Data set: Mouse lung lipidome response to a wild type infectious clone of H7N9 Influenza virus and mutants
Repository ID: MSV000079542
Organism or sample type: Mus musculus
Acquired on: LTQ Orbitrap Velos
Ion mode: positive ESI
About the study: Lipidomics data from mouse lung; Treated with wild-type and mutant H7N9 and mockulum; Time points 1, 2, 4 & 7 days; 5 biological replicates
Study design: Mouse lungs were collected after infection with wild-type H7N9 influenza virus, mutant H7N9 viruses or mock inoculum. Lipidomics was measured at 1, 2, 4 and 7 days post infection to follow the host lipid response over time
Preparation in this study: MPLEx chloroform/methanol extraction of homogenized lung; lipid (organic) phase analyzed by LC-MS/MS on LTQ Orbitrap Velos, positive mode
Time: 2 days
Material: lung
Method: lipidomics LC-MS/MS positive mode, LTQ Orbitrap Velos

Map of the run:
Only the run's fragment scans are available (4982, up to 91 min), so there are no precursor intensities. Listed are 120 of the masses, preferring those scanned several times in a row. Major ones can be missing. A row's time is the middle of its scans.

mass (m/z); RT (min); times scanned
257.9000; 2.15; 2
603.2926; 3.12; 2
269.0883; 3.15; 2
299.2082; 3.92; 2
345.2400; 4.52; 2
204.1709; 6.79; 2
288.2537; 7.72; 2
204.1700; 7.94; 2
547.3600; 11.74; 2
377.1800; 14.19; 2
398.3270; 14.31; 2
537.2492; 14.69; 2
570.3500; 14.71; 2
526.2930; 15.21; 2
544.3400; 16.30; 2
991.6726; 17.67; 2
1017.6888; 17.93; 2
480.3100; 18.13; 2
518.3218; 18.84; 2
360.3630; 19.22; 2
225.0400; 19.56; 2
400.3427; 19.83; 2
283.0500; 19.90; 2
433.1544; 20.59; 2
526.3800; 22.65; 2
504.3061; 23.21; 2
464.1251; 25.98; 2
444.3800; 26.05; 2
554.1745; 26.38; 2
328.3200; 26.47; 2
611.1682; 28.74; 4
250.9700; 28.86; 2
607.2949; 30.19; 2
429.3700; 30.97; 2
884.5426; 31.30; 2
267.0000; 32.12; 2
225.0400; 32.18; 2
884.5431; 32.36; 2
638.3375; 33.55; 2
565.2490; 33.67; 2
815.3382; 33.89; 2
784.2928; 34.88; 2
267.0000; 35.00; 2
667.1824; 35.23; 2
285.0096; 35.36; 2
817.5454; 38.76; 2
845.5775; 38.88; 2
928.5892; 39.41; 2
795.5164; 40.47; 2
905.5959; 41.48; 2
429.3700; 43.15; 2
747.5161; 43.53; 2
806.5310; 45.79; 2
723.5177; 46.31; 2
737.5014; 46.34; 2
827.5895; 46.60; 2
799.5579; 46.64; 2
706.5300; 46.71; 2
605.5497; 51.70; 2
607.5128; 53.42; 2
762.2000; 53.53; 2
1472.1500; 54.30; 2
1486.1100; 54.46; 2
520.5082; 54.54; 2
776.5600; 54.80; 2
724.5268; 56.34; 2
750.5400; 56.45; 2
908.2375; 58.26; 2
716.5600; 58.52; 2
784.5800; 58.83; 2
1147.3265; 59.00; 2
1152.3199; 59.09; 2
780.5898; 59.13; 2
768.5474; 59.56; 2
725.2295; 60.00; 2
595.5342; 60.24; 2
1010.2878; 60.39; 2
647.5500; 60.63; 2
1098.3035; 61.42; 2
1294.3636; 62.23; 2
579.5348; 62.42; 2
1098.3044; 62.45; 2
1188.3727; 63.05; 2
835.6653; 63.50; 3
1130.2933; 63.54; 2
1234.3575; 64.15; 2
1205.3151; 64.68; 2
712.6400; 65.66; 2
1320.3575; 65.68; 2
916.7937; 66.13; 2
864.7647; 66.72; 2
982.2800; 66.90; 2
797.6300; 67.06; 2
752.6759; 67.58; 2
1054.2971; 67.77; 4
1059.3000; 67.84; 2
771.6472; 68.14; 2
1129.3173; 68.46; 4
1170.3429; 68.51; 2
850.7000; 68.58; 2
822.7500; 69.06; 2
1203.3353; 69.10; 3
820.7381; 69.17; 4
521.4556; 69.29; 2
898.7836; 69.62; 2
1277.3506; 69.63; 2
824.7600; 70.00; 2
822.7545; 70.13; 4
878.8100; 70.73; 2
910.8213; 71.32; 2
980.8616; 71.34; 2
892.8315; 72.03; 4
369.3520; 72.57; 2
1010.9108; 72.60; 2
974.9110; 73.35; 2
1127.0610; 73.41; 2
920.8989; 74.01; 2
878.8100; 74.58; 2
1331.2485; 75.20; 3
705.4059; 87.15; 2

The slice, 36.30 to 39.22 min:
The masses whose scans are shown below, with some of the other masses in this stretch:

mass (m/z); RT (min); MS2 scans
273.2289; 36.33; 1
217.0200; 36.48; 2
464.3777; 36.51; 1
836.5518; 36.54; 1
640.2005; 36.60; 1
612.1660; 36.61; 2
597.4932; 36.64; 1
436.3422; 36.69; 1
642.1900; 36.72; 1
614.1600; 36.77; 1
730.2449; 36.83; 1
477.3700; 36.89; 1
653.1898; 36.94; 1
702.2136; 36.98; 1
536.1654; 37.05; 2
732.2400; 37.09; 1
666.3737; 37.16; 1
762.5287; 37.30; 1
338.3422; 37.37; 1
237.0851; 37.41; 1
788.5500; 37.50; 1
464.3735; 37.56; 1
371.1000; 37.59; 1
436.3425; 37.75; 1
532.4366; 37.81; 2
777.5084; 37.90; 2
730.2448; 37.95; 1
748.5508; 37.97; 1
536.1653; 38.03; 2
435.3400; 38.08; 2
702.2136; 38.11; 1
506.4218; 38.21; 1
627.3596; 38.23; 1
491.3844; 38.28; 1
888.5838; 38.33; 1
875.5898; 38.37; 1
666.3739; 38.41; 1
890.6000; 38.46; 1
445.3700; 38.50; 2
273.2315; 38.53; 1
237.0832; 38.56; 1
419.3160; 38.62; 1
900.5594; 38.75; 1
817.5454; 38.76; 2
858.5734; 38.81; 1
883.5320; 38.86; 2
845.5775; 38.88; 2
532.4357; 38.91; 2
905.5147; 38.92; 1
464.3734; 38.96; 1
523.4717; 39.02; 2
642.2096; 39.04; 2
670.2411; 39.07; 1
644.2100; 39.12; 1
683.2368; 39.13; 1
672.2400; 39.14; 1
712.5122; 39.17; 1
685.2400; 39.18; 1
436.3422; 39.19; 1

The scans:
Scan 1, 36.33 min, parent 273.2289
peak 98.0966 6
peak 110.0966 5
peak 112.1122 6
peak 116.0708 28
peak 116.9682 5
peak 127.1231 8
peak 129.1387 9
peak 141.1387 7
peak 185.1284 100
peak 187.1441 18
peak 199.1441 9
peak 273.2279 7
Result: Likely formula C13H28N4O2 ([M+H]+, ion C13H29N4O2+). Estimated probability 0.70.
Peaks: 273.2279: C13H29N4O2+ precursor; 199.1441: C10H19N2O2+ loss of C3H10N2; 187.1441: C9H19N2O2+ loss of C4H10N2; 185.1284: C9H17N2O2+ loss of C4H12N2; 141.1387: C8H17N2+; 129.1387: C7H17N2+; 127.1231: C7H15N2+; 116.0708: C5H10NO2+; 112.1122: C7H14N+; 110.0966: C7H12N+; 98.0966: C6H12N+

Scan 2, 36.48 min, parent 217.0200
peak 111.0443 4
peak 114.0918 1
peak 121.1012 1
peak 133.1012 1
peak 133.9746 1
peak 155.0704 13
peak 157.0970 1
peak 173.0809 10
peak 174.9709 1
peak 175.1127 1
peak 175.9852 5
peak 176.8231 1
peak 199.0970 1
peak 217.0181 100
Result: Formula: undetermined. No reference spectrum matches.

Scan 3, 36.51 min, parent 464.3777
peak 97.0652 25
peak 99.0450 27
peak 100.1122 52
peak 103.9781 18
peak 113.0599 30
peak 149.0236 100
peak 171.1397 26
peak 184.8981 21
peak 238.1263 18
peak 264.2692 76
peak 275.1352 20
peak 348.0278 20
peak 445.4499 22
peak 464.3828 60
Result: Fragments with one fitting formula: 113.0599 C6H9O2+, 100.1122 C6H14N+, 99.0450 C5H7O2+, 97.0652 C6H9O+. Formula: undetermined. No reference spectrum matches.

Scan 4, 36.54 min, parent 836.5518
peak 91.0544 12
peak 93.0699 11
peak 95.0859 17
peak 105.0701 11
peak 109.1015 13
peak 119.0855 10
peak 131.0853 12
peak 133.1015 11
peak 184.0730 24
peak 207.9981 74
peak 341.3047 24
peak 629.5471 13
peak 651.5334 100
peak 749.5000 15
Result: Fragments with one fitting formula: 133.1015 C10H13+, 131.0853 C10H11+, 119.0855 C9H11+, 109.1015 C8H13+, 105.0701 C8H9+, 95.0859 C7H11+, 93.0699 C7H9+, 91.0544 C7H7+. Formula: undetermined. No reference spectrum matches.

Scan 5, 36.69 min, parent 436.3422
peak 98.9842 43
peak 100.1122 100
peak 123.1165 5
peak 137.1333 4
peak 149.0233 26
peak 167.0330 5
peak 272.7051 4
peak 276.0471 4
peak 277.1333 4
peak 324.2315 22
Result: Fragments with one fitting formula: 123.1165 C9H15+, 100.1122 C6H14N+. Formula: undetermined. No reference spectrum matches.

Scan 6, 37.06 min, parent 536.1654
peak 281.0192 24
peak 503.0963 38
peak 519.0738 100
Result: Likely siloxane background ion. A better scan would help confirm this. Estimated probability 0.93.

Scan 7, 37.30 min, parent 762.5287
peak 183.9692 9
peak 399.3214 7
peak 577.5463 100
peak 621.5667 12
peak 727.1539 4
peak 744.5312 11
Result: Best ion formula, uncertain: C40H77NO10P+. Estimated probability 0.56.

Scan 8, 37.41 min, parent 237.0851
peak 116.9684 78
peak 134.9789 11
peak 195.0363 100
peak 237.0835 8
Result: Likely calcium adduct ion: CaC8H21O3S+. Estimated probability 0.93.

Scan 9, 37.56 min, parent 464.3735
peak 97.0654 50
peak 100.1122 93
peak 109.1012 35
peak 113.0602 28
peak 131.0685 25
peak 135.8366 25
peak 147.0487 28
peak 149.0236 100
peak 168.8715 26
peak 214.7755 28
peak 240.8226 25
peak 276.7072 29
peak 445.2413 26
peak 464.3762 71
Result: The ion is C28H50NO4+.

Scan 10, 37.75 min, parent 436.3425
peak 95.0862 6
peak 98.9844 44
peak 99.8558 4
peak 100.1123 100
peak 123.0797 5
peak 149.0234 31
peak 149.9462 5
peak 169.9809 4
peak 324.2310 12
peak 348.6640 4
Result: Fragments with one fitting formula: 100.1123 C6H14N+, 95.0862 C7H11+. Formula: undetermined. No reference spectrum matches.

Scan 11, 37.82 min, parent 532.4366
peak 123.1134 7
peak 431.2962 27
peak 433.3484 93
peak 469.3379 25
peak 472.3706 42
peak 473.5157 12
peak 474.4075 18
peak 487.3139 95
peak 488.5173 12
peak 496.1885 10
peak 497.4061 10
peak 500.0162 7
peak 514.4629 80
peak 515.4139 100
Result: Best ion formula, uncertain: C33H58NO4+. A better scan would help confirm this. Much of the strong signal is not assigned to this ion.

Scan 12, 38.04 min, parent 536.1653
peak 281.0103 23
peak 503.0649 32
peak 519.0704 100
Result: Likely siloxane background ion. A better scan would help confirm this. Estimated probability 0.93.

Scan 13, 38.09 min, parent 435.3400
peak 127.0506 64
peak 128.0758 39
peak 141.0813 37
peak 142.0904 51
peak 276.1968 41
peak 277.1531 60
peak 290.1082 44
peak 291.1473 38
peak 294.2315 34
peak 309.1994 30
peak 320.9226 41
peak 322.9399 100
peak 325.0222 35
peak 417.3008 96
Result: Fragments with one fitting formula: 127.0506 C5H7N2O2+. Formula: undetermined. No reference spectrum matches.

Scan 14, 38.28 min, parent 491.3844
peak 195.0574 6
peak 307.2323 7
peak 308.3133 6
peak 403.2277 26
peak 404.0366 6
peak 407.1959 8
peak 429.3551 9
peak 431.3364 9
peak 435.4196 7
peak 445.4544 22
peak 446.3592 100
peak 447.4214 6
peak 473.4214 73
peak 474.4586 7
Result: Best ion formula, uncertain: C29H51N2O4+. A better scan would help confirm this.

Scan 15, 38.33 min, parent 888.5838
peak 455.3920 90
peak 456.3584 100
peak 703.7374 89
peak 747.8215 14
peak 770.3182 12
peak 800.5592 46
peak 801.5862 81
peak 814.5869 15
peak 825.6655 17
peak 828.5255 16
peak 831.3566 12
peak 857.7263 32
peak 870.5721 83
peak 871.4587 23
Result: Neutral losses: H2O to 870.5721, C2H2O3 to 814.5869. Formula: undetermined. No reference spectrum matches.

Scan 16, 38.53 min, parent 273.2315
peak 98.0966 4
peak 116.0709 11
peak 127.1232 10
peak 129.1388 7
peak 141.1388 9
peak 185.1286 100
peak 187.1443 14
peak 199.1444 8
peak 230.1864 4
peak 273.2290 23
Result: Fragments with one fitting formula: 141.1388 C8H17N2+, 129.1388 C7H17N2+, 127.1232 C7H15N2+. Formula: undetermined. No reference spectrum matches.

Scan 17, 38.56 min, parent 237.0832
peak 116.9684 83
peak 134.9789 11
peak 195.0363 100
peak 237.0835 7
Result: Likely inorganic or metal-containing ion. Estimated probability 0.93.

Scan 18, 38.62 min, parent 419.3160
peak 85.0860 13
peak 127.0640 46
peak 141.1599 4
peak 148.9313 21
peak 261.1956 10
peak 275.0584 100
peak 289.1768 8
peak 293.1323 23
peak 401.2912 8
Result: Best ion formula, uncertain: C26H43O4+. A better scan would help confirm this. Much of the strong signal is not assigned to this ion.

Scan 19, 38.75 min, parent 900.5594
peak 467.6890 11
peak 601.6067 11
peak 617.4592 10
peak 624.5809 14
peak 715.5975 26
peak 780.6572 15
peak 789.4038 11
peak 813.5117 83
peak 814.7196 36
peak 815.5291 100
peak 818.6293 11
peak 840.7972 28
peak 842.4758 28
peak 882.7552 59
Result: Best ion formula, uncertain: C47H83NO13P+. Another ion of the same compound would help confirm this.

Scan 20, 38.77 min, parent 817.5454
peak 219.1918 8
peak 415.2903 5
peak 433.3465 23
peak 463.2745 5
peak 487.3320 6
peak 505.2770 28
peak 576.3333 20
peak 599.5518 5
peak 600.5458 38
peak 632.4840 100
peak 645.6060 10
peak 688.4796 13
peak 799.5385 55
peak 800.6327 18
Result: Likely formula C48H69N3O7 ([M+NH4]+, ion C48H73N4O7+). Another ion of the same compound would help confirm this. Estimated probability 0.72.
Peaks: 799.5385: C48H71N4O6+ loss of H2O; 632.4840: C45H62NO+; 576.3333: C35H46NO6+; 505.2770: C26H39N3O7+•; 487.3320: C32H43N2O2+; 433.3465: C31H45O+; 415.2903: C20H39N4O5+

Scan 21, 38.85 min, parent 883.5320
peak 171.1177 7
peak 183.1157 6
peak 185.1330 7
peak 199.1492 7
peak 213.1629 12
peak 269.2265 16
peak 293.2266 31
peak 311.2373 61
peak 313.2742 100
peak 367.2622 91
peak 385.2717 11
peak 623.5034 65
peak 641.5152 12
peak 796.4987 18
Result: [M+H]+ of PI 38:6, C47H79O13P. Estimated probability 0.94.
Peaks: 385.2717: C18H42O6P+; 313.2742: C19H37O3+; 311.2373: C22H31O+; 293.2266: C22H29+; 269.2265: C20H29+; 213.1629: C16H21+; 199.1492: C15H19+; 185.1330: C14H17+; 183.1157: C7H20O3P+; 171.1177: C13H15+

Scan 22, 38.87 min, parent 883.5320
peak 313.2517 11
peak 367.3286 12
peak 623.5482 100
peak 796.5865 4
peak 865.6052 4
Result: The ion is C47H80O13P+. A better scan would help confirm this.

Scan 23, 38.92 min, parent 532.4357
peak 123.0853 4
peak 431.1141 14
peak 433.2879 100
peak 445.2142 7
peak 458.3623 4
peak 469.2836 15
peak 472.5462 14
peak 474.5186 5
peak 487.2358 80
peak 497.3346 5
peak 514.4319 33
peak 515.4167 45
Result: Best ion formula, uncertain: C33H58NO4+. Much of the strong signal is not assigned to this ion.

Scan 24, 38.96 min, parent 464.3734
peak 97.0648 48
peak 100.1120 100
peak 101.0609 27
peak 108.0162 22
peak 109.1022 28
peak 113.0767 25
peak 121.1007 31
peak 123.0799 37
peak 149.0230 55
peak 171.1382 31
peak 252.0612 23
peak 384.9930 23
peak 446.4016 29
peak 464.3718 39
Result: Best ion formula, uncertain: C28H50NO4+. Estimated probability 0.77.
Peaks: 464.3718: C28H50NO4+ precursor; 171.1382: C10H19O2+; 149.0230: C8H5O3+; 123.0799: C8H11O+; 121.1007: C9H13+; 109.1022: C8H13+; 100.1120: C6H14N+; 97.0648: C6H9O+

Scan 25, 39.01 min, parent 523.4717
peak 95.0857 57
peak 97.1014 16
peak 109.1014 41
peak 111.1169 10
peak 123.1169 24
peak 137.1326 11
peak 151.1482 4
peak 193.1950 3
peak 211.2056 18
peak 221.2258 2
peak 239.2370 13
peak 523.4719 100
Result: The ion is C33H63O4+. Estimated probability 0.96. Class: Glycerolipids.
Peaks: 523.4719: C33H63O4+ precursor; 239.2370: C16H31O+; 221.2258: C16H29+; 211.2056: C14H27O+; 193.1950: C14H25+; 151.1482: C11H19+; 137.1326: C10H17+; 123.1169: C9H15+; 111.1169: C8H15+; 109.1014: C8H13+; 97.1014: C7H13+; 95.0857: C7H11+

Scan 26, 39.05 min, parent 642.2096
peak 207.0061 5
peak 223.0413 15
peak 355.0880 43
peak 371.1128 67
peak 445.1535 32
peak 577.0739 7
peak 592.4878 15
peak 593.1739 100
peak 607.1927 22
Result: Likely siloxane background ion. A better scan would help confirm this. Estimated probability 0.93.

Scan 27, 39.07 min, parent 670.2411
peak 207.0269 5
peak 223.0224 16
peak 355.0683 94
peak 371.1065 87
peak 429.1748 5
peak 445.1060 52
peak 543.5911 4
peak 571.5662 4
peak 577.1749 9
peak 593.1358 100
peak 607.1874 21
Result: Likely siloxane background ion. A better scan would help confirm this. Estimated probability 0.92.

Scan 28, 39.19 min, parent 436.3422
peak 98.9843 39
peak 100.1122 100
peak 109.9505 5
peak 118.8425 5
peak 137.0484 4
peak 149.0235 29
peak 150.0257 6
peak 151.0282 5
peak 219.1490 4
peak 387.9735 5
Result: Best ion formula, uncertain: C26H46NO4+. Another ion of the same compound would help confirm this. Estimated probability 0.67.
Peaks: 149.0235: C8H5O3+

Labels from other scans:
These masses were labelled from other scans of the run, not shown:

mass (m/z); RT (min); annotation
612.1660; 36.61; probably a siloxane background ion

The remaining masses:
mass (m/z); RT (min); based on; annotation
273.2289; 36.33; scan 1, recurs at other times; probably C13H28N4O2 [M+H]+ (perhaps background, or a peak's tail)
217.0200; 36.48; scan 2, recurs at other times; no label (perhaps background, or a peak's tail)
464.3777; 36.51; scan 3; no label
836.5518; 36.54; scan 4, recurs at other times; no label (perhaps background, or a peak's tail)
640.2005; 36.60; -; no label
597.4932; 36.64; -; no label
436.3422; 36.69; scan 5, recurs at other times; no label (perhaps background, or a peak's tail)
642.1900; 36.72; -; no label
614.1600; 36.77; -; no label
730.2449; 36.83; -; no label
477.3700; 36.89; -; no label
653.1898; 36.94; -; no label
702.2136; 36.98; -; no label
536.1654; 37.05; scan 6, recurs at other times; probably a siloxane background ion (perhaps background, or a peak's tail)
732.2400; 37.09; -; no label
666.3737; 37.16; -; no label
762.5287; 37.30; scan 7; tentatively C40H77NO10P+
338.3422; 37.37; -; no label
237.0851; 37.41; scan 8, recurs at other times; probably a calcium adduct ion (perhaps background, or a peak's tail)
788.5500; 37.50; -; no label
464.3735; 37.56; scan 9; probably C28H50NO4+
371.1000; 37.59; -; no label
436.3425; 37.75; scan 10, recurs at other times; no label (perhaps background, or a peak's tail)
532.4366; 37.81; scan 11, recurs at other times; tentatively C33H58NO4+ (the spectrum may be mixed) (perhaps background, or a peak's tail)
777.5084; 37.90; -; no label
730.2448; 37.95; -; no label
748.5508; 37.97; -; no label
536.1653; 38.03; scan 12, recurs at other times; probably a siloxane background ion (perhaps background, or a peak's tail)
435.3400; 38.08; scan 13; no label
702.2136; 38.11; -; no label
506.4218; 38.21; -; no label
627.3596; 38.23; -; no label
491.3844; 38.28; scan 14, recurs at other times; tentatively C29H51N2O4+ (perhaps background, or a peak's tail)
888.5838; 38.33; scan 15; no label
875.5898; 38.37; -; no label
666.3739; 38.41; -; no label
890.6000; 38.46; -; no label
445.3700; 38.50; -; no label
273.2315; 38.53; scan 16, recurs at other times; no label (perhaps background, or a peak's tail)
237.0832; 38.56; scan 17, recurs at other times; probably an inorganic or metal-containing ion (perhaps background, or a peak's tail)
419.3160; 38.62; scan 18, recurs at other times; tentatively C26H43O4+ (the spectrum may be mixed) (perhaps background, or a peak's tail)
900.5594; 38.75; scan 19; tentatively C47H83NO13P+
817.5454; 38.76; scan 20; probably C48H69N3O7 [M+NH4]+
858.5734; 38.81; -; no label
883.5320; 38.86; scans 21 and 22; PI 38:6, C47H79O13P [M+H]+
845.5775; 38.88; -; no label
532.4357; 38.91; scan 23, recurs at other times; tentatively C33H58NO4+ (the spectrum may be mixed) (perhaps background, or a peak's tail)
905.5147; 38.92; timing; probably [M+Na]+ of the molecule that gives 883.5320 (PI 38:6)
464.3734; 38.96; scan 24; tentatively C28H50NO4+
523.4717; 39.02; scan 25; C33H63O4+
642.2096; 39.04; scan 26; probably a siloxane background ion
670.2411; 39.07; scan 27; probably a siloxane background ion
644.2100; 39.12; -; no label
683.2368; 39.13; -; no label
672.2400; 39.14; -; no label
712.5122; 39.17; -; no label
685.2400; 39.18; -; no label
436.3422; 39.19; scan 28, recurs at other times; tentatively C26H46NO4+ (perhaps background, or a peak's tail)

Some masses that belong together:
- At 38.86 min, 2 masses probably come from one molecule, PI 38:6 (C47H79O13P): 883.5320 [M+H]+ and 905.5147 [M+Na]+.